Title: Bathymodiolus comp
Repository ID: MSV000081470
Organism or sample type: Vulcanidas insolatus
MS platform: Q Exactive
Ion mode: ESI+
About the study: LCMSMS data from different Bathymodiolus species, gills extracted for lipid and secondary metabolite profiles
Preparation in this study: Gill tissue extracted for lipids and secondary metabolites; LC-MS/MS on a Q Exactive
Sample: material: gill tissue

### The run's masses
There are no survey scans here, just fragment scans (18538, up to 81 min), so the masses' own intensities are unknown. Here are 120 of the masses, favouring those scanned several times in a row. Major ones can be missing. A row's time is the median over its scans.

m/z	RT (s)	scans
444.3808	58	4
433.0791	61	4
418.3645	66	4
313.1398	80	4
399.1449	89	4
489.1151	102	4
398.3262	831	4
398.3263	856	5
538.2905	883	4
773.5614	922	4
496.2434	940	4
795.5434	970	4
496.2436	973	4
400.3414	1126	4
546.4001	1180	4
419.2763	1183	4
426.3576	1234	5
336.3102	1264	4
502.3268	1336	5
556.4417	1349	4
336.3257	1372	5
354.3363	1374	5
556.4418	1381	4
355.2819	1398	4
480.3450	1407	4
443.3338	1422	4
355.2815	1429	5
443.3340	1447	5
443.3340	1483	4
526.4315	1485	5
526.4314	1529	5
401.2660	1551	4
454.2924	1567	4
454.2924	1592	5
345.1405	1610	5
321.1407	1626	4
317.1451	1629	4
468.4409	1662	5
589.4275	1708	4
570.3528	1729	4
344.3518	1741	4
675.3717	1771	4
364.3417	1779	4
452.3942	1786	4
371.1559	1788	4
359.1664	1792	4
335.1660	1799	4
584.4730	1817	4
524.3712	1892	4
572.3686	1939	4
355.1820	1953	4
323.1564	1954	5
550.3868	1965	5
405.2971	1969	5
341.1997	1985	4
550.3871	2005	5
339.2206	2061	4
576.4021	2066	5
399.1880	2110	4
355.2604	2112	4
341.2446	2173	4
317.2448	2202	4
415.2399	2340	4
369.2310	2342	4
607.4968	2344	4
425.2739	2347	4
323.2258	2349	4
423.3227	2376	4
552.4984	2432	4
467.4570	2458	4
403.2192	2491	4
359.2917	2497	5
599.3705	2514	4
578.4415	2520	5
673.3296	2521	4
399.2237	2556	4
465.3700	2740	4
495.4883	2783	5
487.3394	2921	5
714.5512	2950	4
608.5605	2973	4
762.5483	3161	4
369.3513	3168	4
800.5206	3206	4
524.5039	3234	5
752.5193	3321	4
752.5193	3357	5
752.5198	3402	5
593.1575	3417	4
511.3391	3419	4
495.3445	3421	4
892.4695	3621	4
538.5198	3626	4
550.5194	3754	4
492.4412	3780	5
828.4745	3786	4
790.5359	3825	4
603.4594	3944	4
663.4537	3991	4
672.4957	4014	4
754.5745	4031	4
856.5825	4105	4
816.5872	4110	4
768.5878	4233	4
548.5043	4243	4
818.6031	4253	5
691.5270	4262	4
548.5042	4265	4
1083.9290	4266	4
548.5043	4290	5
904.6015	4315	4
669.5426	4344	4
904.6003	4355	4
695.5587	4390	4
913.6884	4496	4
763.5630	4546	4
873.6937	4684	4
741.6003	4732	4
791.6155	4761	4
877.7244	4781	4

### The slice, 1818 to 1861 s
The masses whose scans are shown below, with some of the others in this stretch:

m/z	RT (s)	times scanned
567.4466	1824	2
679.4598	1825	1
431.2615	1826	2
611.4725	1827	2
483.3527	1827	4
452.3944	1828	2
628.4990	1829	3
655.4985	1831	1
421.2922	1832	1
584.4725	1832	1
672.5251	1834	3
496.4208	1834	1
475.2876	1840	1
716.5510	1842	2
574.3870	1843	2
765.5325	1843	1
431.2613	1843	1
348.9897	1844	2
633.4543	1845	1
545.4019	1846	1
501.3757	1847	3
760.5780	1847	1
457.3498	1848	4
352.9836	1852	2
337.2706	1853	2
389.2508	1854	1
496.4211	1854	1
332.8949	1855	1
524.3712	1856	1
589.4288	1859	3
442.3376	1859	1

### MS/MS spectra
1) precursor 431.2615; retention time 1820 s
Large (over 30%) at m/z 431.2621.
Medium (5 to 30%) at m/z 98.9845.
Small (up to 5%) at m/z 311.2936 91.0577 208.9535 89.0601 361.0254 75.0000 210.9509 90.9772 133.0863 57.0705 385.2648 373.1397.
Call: Likely formula C20H40O8 ([M+Na]+, ion C20H40NaO8+). Class: Carboxylic acids and derivatives. Another ion of the same compound would help confirm this.
Peaks:
57.0705: C4H9+
89.0601: C4H9O2+
133.0863: C6H13O3+
431.2621: C20H40NaO8+ precursor

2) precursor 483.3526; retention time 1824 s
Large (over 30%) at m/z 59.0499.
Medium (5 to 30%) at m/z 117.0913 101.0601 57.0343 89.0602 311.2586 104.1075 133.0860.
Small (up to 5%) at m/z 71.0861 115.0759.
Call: [M+H]+ of C24H50O9; probably PPG (8), CC(O)COC(C)COC(C)COC(C)COC(C)COC(C)COC(C)COC(C)CO or a near isomer. Class: Organooxygen compounds.
Ranked candidates for C24H50O9 [M+H]+:
PPG (8), CC(O)COC(C)COC(C)COC(C)COC(C)COC(C)COC(C)COC(C)CO 21%
CC(O)COC(C)COC(C)COC(C)COCC(C)OCC(C)OCC(C)OCC(C)O 13%
something else 66%
Peaks:
57.0343: C3H5O+
59.0499: C3H7O+
89.0602: C4H9O2+
101.0601: C5H9O2+
117.0913: C6H13O2+
133.0860: C6H13O3+

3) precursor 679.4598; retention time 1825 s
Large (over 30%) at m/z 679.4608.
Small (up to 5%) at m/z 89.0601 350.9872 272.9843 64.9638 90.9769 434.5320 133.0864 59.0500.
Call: [M+Na]+ of C33H68O12, probably PPG (11), CC(O)COC(C)COC(C)COC(C)COC(C)COC(C)COC(C)COC(C)COC(C)COC(C)COC(C)CO. Class: Organooxygen compounds. Another ion of the same compound would help confirm this.
Peaks:
59.0500: C3H7O+
89.0601: C4H9O2+ (*COC(C)CO)
133.0864: C6H13O3+
679.4608: C33H68NaO12+ precursor

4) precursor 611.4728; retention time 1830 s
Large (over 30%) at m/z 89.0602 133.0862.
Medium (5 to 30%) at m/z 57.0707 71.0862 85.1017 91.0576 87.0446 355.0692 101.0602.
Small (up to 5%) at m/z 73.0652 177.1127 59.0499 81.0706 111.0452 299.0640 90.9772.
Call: [M+H]+ of C32H66O10; a weak lead is CCCCCCCCCCCCCCOCCOCCOCCOCCOCCOCCOCCOCCOCCO or something close to it. Class: Organooxygen compounds.
Peaks:
57.0707: C4H9+
59.0499: C3H7O+
71.0862: C5H11+
73.0652: C4H9O+
81.0706: C6H9+
85.1017: C6H13+
87.0446: C4H7O2+
89.0602: C4H9O2+
101.0602: C5H9O2+
133.0862: C6H13O3+
177.1127: C8H17O4+

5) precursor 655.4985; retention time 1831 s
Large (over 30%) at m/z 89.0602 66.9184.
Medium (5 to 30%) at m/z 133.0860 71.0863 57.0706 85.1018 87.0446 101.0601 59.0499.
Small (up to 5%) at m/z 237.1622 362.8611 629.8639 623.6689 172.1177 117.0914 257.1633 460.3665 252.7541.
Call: [M+H]+ of C34H70O11; a weak lead is CCCCCCCCCCCCCCOCCOCCOCCOCCOCCOCCOCCOCCOCCOCCO or something close to it. Class: Organooxygen compounds.
Peaks:
57.0706: C4H9+
59.0499: C3H7O+
71.0863: C5H11+
85.1018: C6H13+
87.0446: C4H7O2+
89.0602: C4H9O2+
101.0601: C5H9O2+
117.0914: C6H13O2+
133.0860: C6H13O3+

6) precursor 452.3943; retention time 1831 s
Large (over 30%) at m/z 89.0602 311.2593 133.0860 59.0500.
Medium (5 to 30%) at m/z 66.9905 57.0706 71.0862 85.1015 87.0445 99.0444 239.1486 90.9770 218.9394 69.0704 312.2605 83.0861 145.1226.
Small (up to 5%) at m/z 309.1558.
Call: Likely formula C24H50O6 ([M+NH4]+, ion C24H54NO6+).
Ranked candidates for C24H50O6 [M+NH4]+:
CCCCCCCCCCCCCCOCCOCCOCCOCCOCCO 43%
something else 57%
Peaks:
57.0706: C4H9+
59.0500: C3H7O+
69.0704: C5H9+
71.0862: C5H11+
83.0861: C6H11+
85.1015: C6H13+
87.0445: C4H7O2+
99.0444: C5H7O2+
145.1226: C8H17O2+

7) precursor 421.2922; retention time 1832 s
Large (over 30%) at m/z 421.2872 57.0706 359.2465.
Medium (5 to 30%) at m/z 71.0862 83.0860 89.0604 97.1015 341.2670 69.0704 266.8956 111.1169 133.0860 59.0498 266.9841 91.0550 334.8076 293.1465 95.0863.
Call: Low-mass fragments fit 133.0860 C6H13O3+, 111.1169 C8H15+, 97.1015 C7H13+, 95.0863 C7H11+, 91.0550 C7H7+, 89.0604 C4H9O2+, 83.0860 C6H11+, 71.0862 C5H11+, 69.0704 C5H9+, 59.0498 C3H7O+. Commonly read as 133.0860 (polyethylene glycol unit), 91.0550 (benzyl or tropylium), 89.0604 (polyethylene glycol unit), though other structures fit. No confident formula. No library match.

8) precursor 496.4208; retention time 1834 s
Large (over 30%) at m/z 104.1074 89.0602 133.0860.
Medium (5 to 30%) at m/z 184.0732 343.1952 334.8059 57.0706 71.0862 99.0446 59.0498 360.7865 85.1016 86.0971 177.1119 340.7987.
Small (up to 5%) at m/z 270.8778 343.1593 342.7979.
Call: Tentative composition C26H58NO7+.
Peaks:
57.0706: C4H9+
59.0498: C3H7O+
71.0862: C5H11+
85.1016: C6H13+
99.0446: C5H7O2+

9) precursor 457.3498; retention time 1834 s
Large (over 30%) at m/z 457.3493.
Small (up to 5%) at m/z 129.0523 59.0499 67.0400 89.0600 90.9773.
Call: [M+Na]+ of C24H50O6; a weak lead is CCCCCCCCCCCCCCOCCOCCOCCOCCOCCO or something close to it. Another ion of the same compound would help confirm this.
Peaks:
59.0499: C3H7O+
129.0523: C4H10NaO3+
457.3493: C24H50NaO6+ precursor

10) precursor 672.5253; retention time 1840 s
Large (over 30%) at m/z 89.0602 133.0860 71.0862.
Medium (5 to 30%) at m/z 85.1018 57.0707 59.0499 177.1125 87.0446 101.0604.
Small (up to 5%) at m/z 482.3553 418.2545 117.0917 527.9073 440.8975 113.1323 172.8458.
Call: Appears at about the same time as scan 5, and the two masses fit one molecule, C34H70O11, as [M+H]+ there and [M+NH4]+ here. [M+NH4]+ of C34H70O11; a weak lead is CCCCCCCCCCCCCCOCCOCCOCCOCCOCCOCCOCCOCCOCCOCCO or something close to it. Class: Organooxygen compounds.
Peaks:
57.0707: C4H9+
59.0499: C3H7O+
71.0862: C5H11+
85.1018: C6H13+
87.0446: C4H7O2+
89.0602: C4H9O2+
101.0604: C5H9O2+
133.0860: C6H13O3+
177.1125: C8H17O4+

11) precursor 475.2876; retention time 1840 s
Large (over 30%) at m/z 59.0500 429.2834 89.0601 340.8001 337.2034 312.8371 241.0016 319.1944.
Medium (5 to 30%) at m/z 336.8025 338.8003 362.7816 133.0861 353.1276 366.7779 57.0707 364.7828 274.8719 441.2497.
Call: Losses from the precursor: CH2O2 to 429.2834. Low-mass fragments fit 133.0861 C6H13O3+, 89.0601 C4H9O2+. Commonly read as 133.0861 (polyethylene glycol unit), 89.0601 (polyethylene glycol unit), though other structures fit. No confident formula. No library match.

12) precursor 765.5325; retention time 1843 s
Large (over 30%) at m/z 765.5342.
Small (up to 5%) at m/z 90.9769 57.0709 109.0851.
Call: Composition C38H78NaO13+; not identified further. Another ion of the same compound would help confirm this.

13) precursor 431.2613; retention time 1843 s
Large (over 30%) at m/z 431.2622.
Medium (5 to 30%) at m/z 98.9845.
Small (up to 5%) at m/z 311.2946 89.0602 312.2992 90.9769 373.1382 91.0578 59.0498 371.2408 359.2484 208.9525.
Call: Likely formula C20H40O8 ([M+Na]+, ion C20H40NaO8+). Class: Carboxylic acids and derivatives. Another ion of the same compound would help confirm this.
Peaks:
59.0498: C3H7O+
89.0602: C4H9O2+
371.2408: C18H36NaO6+ (loss of C2H4O2)
431.2622: C20H40NaO8+ precursor

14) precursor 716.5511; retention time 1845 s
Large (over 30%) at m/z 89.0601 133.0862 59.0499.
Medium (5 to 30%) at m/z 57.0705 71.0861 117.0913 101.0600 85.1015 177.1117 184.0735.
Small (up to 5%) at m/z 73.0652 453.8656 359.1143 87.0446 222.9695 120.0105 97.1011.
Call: [M+NH4]+ of C36H74O12; a weak lead is CCCCCCCCCCCCCCOCCOCCOCCOCCOCCOCCOCCOCCOCCOCCOCCO or something close to it. Class: Organooxygen compounds.
Peaks:
57.0705: C4H9+
59.0499: C3H7O+
71.0861: C5H11+
73.0652: C4H9O+
85.1015: C6H13+
87.0446: C4H7O2+
89.0601: C4H9O2+
101.0600: C5H9O2+
117.0913: C6H13O2+
133.0862: C6H13O3+

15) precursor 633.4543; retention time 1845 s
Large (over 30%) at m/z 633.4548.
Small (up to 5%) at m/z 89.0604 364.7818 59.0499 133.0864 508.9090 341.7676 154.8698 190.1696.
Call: Likely formula C32H66O10 ([M+Na]+, ion C32H66NaO10+). Class: Organooxygen compounds. Another ion of the same compound would help confirm this.
Peaks:
59.0499: C3H7O+
89.0604: C4H9O2+
133.0864: C6H13O3+
633.4548: C32H66NaO10+ precursor

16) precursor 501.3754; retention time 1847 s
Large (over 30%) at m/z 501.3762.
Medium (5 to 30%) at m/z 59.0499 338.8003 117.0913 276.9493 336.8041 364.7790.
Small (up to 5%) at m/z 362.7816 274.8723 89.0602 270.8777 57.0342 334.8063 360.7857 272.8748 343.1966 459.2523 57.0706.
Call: Low-mass fragments fit 117.0913 C6H13O2+, 89.0602 C4H9O2+, 57.0706 C4H9+, 57.0342 C3H5O+. No confident formula. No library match.

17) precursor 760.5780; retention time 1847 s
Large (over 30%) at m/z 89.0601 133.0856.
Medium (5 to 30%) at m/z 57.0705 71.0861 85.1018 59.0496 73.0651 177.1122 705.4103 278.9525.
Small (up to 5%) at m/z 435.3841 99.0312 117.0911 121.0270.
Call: [M+NH4]+ of C38H78O13; a weak lead is CCCCCCCCCCCCCCOCCOCCOCCOCCOCCOCCOCCOCCOCCOCCOCCOCCO or something close to it. Class: Organooxygen compounds.
Peaks:
57.0705: C4H9+
59.0496: C3H7O+
71.0861: C5H11+
73.0651: C4H9O+
85.1018: C6H13+
89.0601: C4H9O2+
117.0911: C6H13O2+
133.0856: C6H13O3+
177.1122: C8H17O4+

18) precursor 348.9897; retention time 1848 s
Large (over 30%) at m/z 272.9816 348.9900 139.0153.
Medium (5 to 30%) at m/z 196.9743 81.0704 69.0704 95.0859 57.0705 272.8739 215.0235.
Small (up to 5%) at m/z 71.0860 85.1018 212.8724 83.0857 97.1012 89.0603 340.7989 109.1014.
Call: Composition C9H18Cl3NaO4P+; not identified further.

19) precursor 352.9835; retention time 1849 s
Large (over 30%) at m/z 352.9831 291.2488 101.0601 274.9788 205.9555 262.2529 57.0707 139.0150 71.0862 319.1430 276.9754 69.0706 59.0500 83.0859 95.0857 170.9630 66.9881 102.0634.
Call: Low-mass fragments fit 101.0601 C5H9O2+, 95.0857 C7H11+, 83.0859 C6H11+, 71.0862 C5H11+, 69.0706 C5H9+. No confident formula. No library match.

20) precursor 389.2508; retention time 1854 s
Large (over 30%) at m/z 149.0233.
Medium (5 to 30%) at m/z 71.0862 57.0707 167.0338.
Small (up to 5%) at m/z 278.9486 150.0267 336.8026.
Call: Tentative composition C18H38NaO7+. Possibly formed in the source.

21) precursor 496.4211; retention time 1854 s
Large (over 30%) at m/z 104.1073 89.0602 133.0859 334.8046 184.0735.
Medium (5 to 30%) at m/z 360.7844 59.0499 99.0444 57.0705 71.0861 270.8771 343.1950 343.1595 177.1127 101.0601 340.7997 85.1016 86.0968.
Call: Low-mass fragments fit 133.0859 C6H13O3+, 104.1073 C5H14NO+, 101.0601 C5H9O2+, 99.0444 C5H7O2+, 89.0602 C4H9O2+, 86.0968 C5H12N+, 85.1016 C6H13+, 71.0861 C5H11+, 59.0499 C3H7O+, 57.0705 C4H9+. Commonly read as 133.0859 (polyethylene glycol unit), 104.1073 (choline), 89.0602 (polyethylene glycol unit), though other structures fit. No confident formula. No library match.

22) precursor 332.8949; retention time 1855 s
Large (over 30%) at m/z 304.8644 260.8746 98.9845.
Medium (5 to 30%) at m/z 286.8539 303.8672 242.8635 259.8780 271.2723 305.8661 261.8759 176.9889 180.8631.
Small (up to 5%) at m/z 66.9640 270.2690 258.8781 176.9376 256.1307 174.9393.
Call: Reads as inorganic or metal-containing ion.

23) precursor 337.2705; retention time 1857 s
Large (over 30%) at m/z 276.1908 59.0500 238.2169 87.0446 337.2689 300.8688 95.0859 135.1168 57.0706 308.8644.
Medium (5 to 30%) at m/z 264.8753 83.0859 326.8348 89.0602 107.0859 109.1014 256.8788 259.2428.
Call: Low-mass fragments fit 135.1168 C10H15+, 109.1014 C8H13+, 107.0859 C8H11+, 95.0859 C7H11+, 89.0602 C4H9O2+, 87.0446 C4H7O2+, 83.0859 C6H11+. Commonly read as 89.0602 (polyethylene glycol unit), though other structures fit. No confident formula. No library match.

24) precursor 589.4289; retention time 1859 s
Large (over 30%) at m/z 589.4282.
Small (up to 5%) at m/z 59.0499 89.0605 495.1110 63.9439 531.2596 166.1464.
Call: Tentative composition C30H62NaO9+. Another ion of the same compound would help confirm this.

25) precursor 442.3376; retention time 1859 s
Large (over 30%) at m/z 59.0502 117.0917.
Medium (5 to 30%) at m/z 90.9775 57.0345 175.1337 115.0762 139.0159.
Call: [M+NH4]+ of C21H44O8; best candidate, uncertain: PPG (7), CC(O)COC(C)COC(C)COC(C)COC(C)COC(C)COC(C)CO. Another ion of the same compound would help confirm this.
Peaks:
57.0345: C3H5O+
59.0502: C3H7O+
115.0762: C6H11O2+
117.0917: C6H13O2+
175.1337: C9H19O3+

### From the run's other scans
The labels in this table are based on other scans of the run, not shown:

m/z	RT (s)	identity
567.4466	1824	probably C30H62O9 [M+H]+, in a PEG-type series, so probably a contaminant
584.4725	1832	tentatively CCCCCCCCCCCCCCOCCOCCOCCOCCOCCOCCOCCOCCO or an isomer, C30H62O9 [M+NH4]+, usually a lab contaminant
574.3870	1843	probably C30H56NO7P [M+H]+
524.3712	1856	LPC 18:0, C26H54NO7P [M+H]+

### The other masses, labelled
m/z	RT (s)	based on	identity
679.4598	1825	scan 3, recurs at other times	likely PPG (11), C33H68O12 [M+Na]+, usually a lab contaminant (perhaps background, or a peak's tail)
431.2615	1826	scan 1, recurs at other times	probably C20H40O8 [M+Na]+ (perhaps background, or a peak's tail)
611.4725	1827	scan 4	tentatively CCCCCCCCCCCCCCOCCOCCOCCOCCOCCOCCOCCOCCOCCO or an isomer, C32H66O10 [M+H]+, usually a lab contaminant
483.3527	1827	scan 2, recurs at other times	likely PPG (8) or an isomer, C24H50O9 [M+H]+, usually a lab contaminant (perhaps background, or a peak's tail)
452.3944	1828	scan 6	probably C24H50O6 [M+NH4]+
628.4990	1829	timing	probably [M+NH4]+ of the molecule that gives 611.4725 (tentatively CCCCCCCCCCCCCCOCCOCCOCCOCCOCCOCCOCCOCCOCCO or an isomer), usually a lab contaminant
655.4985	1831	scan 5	tentatively CCCCCCCCCCCCCCOCCOCCOCCOCCOCCOCCOCCOCCOCCOCCO or an isomer, C34H70O11 [M+H]+, usually a lab contaminant
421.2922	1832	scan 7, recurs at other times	not assigned (perhaps background, or a peak's tail)
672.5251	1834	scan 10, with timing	probably [M+NH4]+ of the molecule that gives 655.4985 (C34H70O11), usually a lab contaminant
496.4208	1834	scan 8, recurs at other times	tentatively C26H58NO7+ (perhaps background, or a peak's tail)
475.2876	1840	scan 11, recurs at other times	not assigned (perhaps background, or a peak's tail)
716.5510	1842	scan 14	tentatively CCCCCCCCCCCCCCOCCOCCOCCOCCOCCOCCOCCOCCOCCOCCOCCO or an isomer, C36H74O12 [M+NH4]+, usually a lab contaminant
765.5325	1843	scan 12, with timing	probably [M+Na]+ of the molecule that gives 760.5780 (C38H78O13), usually a lab contaminant
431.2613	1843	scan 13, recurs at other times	probably C20H40O8 [M+Na]+ (perhaps background, or a peak's tail)
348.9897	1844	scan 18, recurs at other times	probably C9H18Cl3NaO4P+ (perhaps background, or a peak's tail)
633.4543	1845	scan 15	probably C32H66O10 [M+Na]+
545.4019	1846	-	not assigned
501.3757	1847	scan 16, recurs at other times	not assigned (perhaps background, or a peak's tail)
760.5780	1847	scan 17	tentatively CCCCCCCCCCCCCCOCCOCCOCCOCCOCCOCCOCCOCCOCCOCCOCCOCCO or an isomer, C38H78O13 [M+NH4]+, usually a lab contaminant
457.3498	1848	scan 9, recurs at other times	tentatively CCCCCCCCCCCCCCOCCOCCOCCOCCOCCO or an isomer, C24H50O6 [M+Na]+, usually a lab contaminant (perhaps background, or a peak's tail)
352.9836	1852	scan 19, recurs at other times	not assigned (perhaps background, or a peak's tail)
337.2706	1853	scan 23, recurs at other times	not assigned (perhaps background, or a peak's tail)
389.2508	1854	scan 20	tentatively C18H38NaO7+
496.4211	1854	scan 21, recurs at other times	not assigned (perhaps background, or a peak's tail)
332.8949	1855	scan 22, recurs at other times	probably an inorganic or metal-containing ion (perhaps background, or a peak's tail)
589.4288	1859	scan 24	tentatively C30H62NaO9+
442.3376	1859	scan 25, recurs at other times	tentatively PPG (7), C21H44O8 [M+NH4]+, usually a lab contaminant (perhaps background, or a peak's tail)

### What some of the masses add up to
- At 1827 s, 2 masses probably come from one molecule, tentatively CCCCCCCCCCCCCCOCCOCCOCCOCCOCCOCCOCCOCCOCCO or an isomer (C32H66O10), usually a lab contaminant: 611.4725 [M+H]+ and 628.4990 [M+NH4]+.
- At 1831 s, 2 masses probably come from one molecule, tentatively CCCCCCCCCCCCCCOCCOCCOCCOCCOCCOCCOCCOCCOCCOCCO or an isomer (C34H70O11), usually a lab contaminant: 655.4985 [M+H]+ and 672.5251 [M+NH4]+.
- At 1847 s, 2 masses probably come from one molecule, tentatively CCCCCCCCCCCCCCOCCOCCOCCOCCOCCOCCOCCOCCOCCOCCOCCOCCO or an isomer (C38H78O13), usually a lab contaminant: 760.5780 [M+NH4]+ and 765.5325 [M+Na]+.